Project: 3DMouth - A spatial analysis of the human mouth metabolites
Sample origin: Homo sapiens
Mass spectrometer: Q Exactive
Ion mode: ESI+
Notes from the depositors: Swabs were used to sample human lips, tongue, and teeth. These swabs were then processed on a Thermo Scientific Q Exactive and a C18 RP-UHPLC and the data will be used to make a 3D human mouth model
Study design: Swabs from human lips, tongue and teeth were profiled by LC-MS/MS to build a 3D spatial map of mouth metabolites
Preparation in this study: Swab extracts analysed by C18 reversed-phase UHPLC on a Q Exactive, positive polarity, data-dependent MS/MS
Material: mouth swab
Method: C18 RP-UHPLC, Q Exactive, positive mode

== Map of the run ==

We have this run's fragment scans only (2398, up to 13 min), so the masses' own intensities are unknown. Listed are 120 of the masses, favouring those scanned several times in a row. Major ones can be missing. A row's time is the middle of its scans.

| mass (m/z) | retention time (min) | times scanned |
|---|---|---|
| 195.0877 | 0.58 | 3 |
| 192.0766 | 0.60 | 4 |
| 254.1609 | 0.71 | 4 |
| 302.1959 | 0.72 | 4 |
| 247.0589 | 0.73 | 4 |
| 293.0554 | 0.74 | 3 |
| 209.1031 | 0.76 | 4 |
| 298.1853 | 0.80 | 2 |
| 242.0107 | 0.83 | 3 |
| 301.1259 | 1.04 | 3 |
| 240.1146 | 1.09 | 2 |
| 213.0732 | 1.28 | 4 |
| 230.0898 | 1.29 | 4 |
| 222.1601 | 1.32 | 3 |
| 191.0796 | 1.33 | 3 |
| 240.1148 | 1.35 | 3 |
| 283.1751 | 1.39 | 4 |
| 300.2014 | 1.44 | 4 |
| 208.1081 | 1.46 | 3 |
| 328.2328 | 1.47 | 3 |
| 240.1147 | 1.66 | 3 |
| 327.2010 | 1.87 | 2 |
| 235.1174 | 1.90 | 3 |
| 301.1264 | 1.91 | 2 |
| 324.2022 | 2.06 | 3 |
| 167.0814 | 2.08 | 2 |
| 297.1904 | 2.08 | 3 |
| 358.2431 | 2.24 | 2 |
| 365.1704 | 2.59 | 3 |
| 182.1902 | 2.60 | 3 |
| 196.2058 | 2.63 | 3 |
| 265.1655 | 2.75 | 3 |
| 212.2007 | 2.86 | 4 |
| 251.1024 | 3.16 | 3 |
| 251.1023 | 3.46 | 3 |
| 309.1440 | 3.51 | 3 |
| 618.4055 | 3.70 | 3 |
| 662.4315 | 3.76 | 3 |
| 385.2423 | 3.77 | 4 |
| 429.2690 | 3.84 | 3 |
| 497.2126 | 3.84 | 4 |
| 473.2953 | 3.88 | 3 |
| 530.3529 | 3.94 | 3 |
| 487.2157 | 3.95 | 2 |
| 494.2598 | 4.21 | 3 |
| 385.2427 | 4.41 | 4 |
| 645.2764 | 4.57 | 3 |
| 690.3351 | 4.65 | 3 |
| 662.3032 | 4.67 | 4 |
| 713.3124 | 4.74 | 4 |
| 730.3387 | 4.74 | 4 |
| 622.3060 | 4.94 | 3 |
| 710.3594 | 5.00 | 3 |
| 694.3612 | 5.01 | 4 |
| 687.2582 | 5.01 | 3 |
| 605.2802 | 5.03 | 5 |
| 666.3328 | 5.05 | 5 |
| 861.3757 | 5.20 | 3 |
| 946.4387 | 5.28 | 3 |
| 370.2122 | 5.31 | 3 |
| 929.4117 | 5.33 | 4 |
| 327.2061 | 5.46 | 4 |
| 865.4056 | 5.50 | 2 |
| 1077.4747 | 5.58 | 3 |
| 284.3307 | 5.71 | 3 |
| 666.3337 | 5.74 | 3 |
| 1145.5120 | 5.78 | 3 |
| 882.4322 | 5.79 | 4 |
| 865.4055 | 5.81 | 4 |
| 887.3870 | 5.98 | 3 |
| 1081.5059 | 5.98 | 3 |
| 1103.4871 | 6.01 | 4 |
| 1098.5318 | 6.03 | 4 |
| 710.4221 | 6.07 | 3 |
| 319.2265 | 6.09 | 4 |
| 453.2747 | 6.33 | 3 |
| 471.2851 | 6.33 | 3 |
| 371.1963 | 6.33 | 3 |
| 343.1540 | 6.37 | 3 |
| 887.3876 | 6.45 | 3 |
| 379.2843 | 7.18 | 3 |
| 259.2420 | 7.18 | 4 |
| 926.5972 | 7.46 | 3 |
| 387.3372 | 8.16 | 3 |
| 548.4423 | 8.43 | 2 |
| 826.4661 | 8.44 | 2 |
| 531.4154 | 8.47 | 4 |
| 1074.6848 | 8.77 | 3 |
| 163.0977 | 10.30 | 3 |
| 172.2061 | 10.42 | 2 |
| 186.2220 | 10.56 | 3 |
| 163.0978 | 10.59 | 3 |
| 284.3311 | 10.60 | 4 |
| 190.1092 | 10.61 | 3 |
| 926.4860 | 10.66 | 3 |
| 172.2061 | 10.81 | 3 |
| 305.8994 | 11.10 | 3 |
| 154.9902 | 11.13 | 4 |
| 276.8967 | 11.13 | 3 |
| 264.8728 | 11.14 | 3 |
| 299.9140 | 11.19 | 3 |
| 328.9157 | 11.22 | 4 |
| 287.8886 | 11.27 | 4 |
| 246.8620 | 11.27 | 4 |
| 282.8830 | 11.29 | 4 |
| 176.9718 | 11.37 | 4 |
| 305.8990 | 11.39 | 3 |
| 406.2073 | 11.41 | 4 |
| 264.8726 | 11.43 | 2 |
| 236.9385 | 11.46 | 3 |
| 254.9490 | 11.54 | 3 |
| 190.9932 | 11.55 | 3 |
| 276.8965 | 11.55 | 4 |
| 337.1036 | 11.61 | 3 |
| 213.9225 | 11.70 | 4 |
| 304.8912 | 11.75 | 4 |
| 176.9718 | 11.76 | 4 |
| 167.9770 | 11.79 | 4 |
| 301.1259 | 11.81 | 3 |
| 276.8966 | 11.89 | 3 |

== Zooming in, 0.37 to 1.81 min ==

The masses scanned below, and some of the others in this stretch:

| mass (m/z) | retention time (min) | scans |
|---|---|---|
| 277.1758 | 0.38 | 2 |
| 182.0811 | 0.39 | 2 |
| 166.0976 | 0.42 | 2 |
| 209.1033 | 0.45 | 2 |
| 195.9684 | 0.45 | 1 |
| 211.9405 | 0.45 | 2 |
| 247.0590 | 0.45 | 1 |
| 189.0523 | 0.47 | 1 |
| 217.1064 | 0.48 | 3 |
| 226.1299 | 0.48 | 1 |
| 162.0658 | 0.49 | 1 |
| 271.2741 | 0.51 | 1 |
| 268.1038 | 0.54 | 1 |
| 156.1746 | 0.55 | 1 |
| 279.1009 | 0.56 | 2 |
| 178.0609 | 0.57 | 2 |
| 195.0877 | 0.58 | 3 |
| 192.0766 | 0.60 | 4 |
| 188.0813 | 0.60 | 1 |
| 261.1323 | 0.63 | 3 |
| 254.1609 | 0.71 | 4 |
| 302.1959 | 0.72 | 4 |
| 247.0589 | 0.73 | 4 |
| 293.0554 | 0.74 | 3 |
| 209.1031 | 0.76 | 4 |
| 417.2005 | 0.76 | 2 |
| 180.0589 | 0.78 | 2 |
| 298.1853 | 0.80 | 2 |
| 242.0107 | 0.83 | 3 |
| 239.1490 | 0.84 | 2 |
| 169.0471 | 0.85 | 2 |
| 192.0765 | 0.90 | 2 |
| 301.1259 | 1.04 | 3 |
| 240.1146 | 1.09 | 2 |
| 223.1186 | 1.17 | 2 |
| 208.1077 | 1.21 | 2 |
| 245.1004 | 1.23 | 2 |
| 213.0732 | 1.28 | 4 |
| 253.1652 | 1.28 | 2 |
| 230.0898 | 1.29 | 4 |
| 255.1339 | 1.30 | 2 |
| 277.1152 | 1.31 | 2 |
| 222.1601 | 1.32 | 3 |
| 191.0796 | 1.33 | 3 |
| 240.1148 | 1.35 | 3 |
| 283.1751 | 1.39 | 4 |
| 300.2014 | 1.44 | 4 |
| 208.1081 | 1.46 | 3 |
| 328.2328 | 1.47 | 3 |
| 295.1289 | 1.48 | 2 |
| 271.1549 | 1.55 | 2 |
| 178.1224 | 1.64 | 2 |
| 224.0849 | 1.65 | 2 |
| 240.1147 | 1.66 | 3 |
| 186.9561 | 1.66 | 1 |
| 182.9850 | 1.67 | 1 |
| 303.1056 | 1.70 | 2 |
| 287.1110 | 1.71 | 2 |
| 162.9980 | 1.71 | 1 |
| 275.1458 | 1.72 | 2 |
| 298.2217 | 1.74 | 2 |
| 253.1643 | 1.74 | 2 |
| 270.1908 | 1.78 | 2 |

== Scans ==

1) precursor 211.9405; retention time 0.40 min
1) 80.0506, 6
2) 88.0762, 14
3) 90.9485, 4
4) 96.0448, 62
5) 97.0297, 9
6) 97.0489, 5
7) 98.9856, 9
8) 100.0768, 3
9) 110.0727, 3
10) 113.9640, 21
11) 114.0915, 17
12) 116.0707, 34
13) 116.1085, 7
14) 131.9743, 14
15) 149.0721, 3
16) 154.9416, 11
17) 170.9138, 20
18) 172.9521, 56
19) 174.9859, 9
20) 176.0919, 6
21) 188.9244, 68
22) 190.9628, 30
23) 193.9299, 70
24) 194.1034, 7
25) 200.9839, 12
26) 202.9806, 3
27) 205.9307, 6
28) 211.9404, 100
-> Probably not a sample metabolite as such: iron adduct ion, FeC3H7NO4Cl+. A better scan would help confirm this.

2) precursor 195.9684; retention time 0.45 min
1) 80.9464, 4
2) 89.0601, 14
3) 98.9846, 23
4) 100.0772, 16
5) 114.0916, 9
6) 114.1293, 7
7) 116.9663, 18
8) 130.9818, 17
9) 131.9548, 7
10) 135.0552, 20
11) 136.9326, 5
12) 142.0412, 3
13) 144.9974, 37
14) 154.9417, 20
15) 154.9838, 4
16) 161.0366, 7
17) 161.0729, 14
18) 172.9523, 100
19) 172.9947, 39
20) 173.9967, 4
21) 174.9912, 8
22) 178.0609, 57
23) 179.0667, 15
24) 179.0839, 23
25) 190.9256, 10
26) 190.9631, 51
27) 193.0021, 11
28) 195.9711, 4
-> Reads as inorganic or metal-containing ion. A better scan would help confirm this.

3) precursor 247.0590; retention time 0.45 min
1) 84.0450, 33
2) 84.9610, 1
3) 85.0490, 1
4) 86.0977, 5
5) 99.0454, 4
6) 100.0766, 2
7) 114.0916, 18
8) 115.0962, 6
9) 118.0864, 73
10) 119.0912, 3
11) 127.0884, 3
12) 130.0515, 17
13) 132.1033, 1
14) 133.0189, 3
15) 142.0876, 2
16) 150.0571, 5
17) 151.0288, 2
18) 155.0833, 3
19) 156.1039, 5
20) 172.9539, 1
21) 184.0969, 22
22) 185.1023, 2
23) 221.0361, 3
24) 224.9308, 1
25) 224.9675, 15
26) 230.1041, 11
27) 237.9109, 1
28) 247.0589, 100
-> Tentative composition C9H12KN4O2+. This ion alone may not settle the call.

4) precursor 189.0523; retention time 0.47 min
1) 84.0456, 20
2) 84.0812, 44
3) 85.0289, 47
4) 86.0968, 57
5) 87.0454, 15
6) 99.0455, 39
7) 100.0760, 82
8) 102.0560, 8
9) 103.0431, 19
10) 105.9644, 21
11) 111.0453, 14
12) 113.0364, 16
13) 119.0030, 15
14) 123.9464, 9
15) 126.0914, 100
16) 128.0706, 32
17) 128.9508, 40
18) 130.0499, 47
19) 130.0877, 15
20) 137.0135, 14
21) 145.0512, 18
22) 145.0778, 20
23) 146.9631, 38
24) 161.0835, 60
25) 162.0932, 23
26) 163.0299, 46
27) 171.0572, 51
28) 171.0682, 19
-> By mass alone: 130.0499 C5H8NO3+, 111.0453 C6H7O2+, 102.0560 C4H8NO2+, 99.0455 C5H7O2+, 87.0454 C4H7O2+, 85.0289 C4H5O2+, 84.0812 C5H10N+, 84.0456 C4H6NO+. Possible markers: 84.0812 (lysine or pipecolate immonium), 84.0456 (glutamate or glutamine fragment).

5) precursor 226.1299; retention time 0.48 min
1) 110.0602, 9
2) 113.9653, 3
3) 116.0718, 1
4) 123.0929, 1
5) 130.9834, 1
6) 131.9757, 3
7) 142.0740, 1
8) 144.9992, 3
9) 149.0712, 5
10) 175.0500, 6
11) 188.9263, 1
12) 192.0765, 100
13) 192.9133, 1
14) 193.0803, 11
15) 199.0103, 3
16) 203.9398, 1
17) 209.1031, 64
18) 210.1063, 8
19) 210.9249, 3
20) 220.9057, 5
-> Tentative composition C9H16N5O2+. Much of the strong signal is not assigned to this ion.

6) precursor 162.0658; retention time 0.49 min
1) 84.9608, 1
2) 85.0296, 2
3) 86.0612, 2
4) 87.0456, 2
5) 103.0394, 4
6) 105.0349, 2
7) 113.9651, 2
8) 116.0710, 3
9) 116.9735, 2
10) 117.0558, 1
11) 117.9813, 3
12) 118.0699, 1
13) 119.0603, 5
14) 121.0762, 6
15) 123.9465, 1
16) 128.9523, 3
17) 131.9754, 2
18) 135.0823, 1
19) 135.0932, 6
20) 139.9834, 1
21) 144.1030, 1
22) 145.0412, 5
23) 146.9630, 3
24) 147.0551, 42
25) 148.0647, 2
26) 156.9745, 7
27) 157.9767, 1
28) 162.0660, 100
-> The ion is C8H8N3O+. A better scan would help confirm this.

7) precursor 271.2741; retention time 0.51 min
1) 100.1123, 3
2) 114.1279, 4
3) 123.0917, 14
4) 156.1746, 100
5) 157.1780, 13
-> C16H35N2O+; most likely C16H34N2O as [M+H]+. No structure assigned. Likely class: Carboxylic acids and derivatives.
Peak formulas, by exact mass:
- m/z 156.1746 C10H22N+

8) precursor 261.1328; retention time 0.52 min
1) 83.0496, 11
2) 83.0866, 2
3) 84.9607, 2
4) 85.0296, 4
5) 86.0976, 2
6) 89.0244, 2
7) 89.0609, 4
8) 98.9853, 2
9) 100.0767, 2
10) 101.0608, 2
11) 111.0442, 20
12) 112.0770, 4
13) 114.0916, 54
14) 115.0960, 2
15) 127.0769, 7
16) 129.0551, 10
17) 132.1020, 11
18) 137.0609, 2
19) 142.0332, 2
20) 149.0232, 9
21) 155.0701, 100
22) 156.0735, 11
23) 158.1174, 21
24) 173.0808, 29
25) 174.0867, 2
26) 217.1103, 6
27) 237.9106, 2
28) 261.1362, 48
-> Tentative composition C13H17N4O2+. Possibly formed in the source.
Peak formulas, by exact mass:
- m/z 261.1362 C13H17N4O2+ precursor
- m/z 114.0916 C6H12NO+
- m/z 112.0770 C6H10NO+
- m/z 111.0442 C6H7O2+
- m/z 85.0296 C4H5O2+
- m/z 83.0496 C5H7O+

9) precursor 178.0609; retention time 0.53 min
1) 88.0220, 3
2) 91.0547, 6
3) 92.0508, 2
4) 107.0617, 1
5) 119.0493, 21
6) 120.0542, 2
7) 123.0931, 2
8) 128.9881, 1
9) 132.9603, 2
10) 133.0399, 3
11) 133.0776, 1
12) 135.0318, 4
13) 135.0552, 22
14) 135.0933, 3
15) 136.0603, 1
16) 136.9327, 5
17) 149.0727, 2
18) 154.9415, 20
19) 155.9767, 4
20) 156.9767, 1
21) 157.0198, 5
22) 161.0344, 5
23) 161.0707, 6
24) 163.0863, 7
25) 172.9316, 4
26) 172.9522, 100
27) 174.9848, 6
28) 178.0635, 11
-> The ion is C8H8N3O2+. Much of the strong signal is not assigned to this ion.

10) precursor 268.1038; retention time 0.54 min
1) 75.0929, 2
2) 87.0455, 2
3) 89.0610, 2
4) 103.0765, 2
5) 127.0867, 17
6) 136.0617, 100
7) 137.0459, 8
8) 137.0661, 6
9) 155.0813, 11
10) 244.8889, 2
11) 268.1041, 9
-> Likely Adenosine, Nc1ncnc2c1ncn2C1OC(CO)C(O)C1O (C10H13N5O4, [M+H]+). Likely class: Purine nucleosides.
Peak formulas, by exact mass:
- m/z 268.1041 C10H14N5O4+ precursor
- m/z 137.0459 C5H5N4O+
- m/z 136.0617 C5H6N5+ protonated adenine
- m/z 127.0867 C6H11N2O+
Possible structures for C10H13N5O4 [M+H]+ (probability):
- Adenosine, Nc1ncnc2c1ncn2C1OC(CO)C(O)C1O, p=0.90
- not listed, p=0.10

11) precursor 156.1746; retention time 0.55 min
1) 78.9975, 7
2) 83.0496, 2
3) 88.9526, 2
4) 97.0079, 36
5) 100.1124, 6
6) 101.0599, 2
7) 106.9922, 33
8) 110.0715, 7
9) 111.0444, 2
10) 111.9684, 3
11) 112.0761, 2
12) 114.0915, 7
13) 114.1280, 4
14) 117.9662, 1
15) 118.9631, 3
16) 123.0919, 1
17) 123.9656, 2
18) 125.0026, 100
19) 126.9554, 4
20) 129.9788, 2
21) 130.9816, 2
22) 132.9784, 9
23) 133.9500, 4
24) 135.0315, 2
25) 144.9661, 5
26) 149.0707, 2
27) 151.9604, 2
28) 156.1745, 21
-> The ion is C10H22N+. Much of the strong signal is not assigned to this ion.

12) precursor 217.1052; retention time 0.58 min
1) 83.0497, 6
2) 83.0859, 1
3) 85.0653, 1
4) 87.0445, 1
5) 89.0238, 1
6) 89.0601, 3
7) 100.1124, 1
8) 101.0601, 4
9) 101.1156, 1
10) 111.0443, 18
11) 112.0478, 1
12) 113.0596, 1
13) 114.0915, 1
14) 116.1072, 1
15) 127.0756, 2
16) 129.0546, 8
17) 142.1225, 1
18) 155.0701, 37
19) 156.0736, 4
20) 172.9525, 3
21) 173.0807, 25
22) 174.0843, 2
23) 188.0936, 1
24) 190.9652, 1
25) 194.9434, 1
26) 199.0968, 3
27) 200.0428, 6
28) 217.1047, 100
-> By mass alone: 89.0601 C4H9O2+. Tentative formulas, best first: C10H17O5+ 0.47.

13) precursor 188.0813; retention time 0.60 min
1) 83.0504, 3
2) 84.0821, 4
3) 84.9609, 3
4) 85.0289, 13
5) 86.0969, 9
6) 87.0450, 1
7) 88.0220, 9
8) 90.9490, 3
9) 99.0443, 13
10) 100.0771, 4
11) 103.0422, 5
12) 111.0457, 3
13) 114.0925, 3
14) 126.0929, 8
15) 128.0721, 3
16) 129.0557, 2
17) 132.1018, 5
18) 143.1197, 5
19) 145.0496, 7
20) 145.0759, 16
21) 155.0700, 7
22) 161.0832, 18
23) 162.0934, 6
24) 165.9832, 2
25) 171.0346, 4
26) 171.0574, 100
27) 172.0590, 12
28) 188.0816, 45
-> The ion is C10H10N3O+. A better scan would help confirm this.

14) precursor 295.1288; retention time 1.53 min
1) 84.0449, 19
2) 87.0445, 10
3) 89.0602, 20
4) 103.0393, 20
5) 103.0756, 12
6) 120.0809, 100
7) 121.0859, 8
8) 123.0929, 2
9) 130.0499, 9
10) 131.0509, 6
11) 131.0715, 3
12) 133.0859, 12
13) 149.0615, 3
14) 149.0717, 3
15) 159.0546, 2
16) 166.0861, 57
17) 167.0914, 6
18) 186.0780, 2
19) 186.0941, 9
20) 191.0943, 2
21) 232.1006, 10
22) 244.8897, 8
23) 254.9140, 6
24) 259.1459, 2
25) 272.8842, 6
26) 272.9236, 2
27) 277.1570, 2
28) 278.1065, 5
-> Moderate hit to Glutamylphenylalanine, NC(CCC(=O)NC(Cc1ccccc1)C(=O)O)C(=O)O; C14H18N2O5 as [M+H]+. The formula is firmer than the structure.
Peak formulas, by exact mass:
- m/z 166.0861 C9H12NO2+
- m/z 130.0499 C5H8NO3+
- m/z 120.0809 C8H10N+
- m/z 84.0449 C4H6NO+

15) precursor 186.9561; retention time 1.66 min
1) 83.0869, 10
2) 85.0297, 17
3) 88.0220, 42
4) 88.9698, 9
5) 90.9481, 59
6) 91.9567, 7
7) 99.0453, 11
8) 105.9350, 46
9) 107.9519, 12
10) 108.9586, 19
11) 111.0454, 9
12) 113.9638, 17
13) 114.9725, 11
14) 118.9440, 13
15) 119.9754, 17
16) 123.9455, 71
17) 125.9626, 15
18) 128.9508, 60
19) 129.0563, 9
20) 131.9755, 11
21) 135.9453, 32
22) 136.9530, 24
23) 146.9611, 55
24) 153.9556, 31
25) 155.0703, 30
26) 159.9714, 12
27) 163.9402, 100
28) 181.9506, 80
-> Reads as inorganic or metal-containing ion.

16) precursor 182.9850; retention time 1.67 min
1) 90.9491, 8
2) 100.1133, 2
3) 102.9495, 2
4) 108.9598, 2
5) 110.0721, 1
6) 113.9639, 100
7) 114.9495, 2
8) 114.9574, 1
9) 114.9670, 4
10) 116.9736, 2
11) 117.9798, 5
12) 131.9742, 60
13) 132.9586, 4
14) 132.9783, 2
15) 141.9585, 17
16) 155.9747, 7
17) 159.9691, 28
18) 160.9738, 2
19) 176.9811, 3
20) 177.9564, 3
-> Reads as inorganic or metal-containing ion.

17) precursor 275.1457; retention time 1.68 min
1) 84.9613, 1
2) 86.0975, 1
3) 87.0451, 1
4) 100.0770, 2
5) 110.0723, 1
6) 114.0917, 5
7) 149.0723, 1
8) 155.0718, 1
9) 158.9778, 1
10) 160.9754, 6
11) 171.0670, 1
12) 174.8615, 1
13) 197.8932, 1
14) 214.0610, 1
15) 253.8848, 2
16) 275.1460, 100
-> Tentative composition C11H24NaO6+. This ion alone may not settle the call.

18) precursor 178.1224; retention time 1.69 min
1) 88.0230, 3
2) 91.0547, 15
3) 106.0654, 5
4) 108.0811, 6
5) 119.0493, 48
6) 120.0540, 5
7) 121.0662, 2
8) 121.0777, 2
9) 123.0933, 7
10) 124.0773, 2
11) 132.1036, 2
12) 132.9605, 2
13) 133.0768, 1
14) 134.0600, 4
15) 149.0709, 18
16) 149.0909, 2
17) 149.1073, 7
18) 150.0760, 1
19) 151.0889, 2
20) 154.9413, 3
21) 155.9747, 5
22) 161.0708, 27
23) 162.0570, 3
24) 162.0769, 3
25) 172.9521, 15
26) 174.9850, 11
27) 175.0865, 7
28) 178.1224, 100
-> The ion is C11H16NO+.

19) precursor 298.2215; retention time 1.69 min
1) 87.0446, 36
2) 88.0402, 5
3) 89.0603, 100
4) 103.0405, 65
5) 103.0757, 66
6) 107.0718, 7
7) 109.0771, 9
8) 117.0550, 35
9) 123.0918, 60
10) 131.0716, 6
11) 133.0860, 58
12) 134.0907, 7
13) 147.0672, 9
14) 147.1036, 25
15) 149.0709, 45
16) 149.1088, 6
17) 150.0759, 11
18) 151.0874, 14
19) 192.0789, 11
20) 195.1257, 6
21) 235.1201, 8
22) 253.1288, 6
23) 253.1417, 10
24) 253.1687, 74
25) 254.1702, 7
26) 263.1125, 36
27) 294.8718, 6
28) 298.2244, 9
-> Tentative composition C13H32NO6+. A better scan would help confirm this.

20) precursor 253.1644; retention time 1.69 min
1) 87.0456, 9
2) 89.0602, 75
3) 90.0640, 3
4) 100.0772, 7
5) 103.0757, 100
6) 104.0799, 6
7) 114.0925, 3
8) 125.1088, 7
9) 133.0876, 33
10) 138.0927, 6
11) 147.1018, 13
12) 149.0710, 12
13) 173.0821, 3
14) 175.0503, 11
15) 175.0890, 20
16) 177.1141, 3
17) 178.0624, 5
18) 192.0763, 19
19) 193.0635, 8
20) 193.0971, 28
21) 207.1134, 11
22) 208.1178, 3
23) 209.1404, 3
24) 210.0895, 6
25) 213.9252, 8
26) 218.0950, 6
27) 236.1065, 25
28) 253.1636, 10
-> [M+H]+ of C11H24O6; a weak lead is 2,5,8,11,14-Pentaoxahexadecan-16-ol, COCCOCCOCCOCCOCCO or something close to it. Likely class: Organooxygen compounds. A better scan would help confirm this.
Peak formulas, by exact mass:
- m/z 253.1636 C11H25O6+ precursor
- m/z 147.1018 C7H15O3+
- m/z 103.0757 C5H11O2+
- m/z 89.0602 C4H9O2+
Possible structures for C11H24O6 [M+H]+ (probability):
- 2,5,8,11,14-Pentaoxahexadecan-16-ol, COCCOCCOCCOCCOCCO, p=0.22
- not listed, p=0.78

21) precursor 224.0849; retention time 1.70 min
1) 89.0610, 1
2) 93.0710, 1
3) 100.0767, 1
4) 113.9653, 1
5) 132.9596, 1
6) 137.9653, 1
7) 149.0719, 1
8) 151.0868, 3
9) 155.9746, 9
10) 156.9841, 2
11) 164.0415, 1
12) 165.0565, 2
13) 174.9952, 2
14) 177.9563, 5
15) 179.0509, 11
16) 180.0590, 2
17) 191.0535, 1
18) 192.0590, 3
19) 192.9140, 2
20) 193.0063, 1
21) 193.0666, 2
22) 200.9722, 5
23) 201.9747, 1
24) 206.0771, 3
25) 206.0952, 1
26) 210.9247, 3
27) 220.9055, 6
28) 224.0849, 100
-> Losses from the precursor: CH4O to 192.0590. By mass alone: 93.0710 C7H9+.

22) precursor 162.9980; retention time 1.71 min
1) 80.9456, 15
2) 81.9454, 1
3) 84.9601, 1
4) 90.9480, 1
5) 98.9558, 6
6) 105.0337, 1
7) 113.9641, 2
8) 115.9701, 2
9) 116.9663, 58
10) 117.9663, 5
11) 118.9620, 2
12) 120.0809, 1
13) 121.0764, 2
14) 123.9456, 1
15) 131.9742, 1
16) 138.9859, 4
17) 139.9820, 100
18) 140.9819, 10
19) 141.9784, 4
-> Reads as inorganic or metal-containing ion.

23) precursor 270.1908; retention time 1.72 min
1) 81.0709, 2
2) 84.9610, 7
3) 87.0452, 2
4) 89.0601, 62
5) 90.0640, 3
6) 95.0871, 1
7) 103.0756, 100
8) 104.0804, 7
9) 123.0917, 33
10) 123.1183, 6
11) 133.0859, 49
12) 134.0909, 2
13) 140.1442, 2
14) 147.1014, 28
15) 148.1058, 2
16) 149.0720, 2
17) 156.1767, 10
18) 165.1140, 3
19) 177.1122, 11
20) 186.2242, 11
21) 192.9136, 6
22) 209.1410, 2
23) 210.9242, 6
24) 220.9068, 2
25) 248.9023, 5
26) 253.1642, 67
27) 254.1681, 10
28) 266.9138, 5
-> Comes out with scan 20, and the two masses fit one molecule, C11H24O6, as [M+H]+ there and [M+NH4]+ here. 2,5,8,11,14-Pentaoxahexadecan-16-ol, COCCOCCOCCOCCOCCO; C11H24O6, [M+NH4]+. No standard was run. Likely class: Organooxygen compounds.
Peak formulas, by exact mass:
- m/z 253.1642 C11H25O6+
- m/z 177.1122 C8H17O4+
- m/z 147.1014 C7H15O3+
- m/z 103.0756 C5H11O2+
- m/z 89.0601 C4H9O2+
Possible structures for C11H24O6 [M+NH4]+ (probability):
- 2,5,8,11,14-Pentaoxahexadecan-16-ol, COCCOCCOCCOCCOCCO, p=0.92
- not listed, p=0.08

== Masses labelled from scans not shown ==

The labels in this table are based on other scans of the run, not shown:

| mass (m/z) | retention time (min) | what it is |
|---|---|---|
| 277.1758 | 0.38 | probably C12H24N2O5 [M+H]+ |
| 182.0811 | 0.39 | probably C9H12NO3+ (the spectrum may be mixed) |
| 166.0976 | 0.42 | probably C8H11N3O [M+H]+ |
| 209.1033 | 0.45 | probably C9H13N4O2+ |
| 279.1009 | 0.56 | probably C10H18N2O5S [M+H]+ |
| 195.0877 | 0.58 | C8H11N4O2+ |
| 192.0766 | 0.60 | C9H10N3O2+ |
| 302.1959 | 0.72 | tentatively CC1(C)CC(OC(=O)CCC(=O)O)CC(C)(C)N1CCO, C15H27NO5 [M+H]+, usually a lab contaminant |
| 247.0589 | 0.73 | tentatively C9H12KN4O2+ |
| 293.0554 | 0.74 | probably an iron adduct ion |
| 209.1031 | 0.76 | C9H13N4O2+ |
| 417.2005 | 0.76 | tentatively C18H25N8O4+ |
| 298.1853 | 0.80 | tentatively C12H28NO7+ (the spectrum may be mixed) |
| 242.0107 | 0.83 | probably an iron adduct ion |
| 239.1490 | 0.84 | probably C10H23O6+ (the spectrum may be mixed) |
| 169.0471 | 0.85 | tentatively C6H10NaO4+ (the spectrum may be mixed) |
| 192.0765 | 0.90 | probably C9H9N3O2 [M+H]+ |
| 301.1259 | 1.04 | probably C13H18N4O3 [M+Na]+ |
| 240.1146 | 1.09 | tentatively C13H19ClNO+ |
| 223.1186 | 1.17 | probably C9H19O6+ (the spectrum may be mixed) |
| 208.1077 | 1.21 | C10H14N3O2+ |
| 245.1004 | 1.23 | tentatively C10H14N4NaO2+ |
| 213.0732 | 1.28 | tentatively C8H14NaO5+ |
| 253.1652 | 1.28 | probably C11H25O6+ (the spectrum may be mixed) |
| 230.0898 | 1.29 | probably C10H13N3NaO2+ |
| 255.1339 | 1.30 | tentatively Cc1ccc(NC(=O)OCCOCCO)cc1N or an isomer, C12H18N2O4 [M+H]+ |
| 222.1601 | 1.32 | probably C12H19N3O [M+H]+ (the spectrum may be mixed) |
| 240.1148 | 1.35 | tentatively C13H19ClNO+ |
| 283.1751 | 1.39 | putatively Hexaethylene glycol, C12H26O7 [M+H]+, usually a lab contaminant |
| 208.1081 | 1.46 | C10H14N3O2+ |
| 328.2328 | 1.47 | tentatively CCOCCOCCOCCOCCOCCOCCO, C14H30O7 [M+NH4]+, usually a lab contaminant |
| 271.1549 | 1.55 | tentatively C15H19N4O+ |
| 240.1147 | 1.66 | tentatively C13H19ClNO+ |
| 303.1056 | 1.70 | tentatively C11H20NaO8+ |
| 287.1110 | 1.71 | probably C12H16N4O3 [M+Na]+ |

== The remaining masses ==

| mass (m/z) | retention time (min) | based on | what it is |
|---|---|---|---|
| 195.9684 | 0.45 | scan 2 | probably an inorganic or metal-containing ion |
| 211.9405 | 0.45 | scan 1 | probably an iron adduct ion |
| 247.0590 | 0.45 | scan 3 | tentatively C9H12KN4O2+ |
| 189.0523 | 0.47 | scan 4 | unlabelled |
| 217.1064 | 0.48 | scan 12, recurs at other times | unlabelled (perhaps background, or a peak's tail) |
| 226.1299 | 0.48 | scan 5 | tentatively C9H16N5O2+ (the spectrum may be mixed) |
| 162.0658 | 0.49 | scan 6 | probably C8H8N3O+ |
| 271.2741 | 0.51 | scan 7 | probably C16H34N2O [M+H]+ |
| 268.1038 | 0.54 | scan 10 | likely Adenosine, C10H13N5O4 [M+H]+ |
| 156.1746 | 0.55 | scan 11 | probably C10H22N+ (the spectrum may be mixed) |
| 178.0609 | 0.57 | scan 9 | probably C8H8N3O2+ (the spectrum may be mixed) |
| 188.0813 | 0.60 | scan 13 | probably C10H10N3O+ |
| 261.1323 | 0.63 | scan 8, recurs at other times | tentatively C13H17N4O2+ (perhaps background, or a peak's tail) |
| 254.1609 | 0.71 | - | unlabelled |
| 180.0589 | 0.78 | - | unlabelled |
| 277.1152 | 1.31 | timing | probably [M+Na]+ of the molecule that gives 255.1339 (tentatively Cc1ccc(NC(=O)OCCOCCO)cc1N or an isomer) |
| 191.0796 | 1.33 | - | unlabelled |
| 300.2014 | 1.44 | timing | probably [M+NH4]+ of the molecule that gives 283.1751 (putatively Hexaethylene glycol), usually a lab contaminant |
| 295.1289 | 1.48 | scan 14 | tentatively Glutamylphenylalanine or an isomer, C14H18N2O5 [M+H]+ |
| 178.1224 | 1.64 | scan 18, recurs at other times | probably C11H16NO+ (perhaps background, or a peak's tail) |
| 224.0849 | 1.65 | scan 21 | unlabelled |
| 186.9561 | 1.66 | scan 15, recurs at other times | probably an inorganic or metal-containing ion (perhaps background, or a peak's tail) |
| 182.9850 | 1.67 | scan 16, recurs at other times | probably an inorganic or metal-containing ion (perhaps background, or a peak's tail) |
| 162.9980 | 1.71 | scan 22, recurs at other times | probably an inorganic or metal-containing ion (perhaps background, or a peak's tail) |
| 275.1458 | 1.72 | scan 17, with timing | probably [M+Na]+ of the molecule that gives 270.1908 (2,5,8,11,14-Pentaoxahexadecan-16-ol), usually a lab contaminant |
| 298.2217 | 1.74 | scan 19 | tentatively C13H32NO6+, in a PEG-type series, so probably a contaminant |
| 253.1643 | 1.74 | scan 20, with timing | probably [M+H]+ of the molecule that gives 270.1908 (2,5,8,11,14-Pentaoxahexadecan-16-ol), usually a lab contaminant |
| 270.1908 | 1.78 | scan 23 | 2,5,8,11,14-Pentaoxahexadecan-16-ol, C11H24O6 [M+NH4]+, usually a lab contaminant |

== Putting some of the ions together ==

- At 1.30 min, 2 masses probably come from one molecule, tentatively Cc1ccc(NC(=O)OCCOCCO)cc1N or an isomer (C12H18N2O4): 255.1339 [M+H]+ and 277.1152 [M+Na]+.
- At 1.39 min, 2 masses probably come from one molecule, putatively Hexaethylene glycol (C12H26O7), usually a lab contaminant: 283.1751 [M+H]+ and 300.2014 [M+NH4]+.
- At 1.78 min, 3 masses probably come from one molecule, 2,5,8,11,14-Pentaoxahexadecan-16-ol (C11H24O6), usually a lab contaminant: 270.1908 [M+NH4]+, 253.1643 [M+H]+ and 275.1458 [M+Na]+.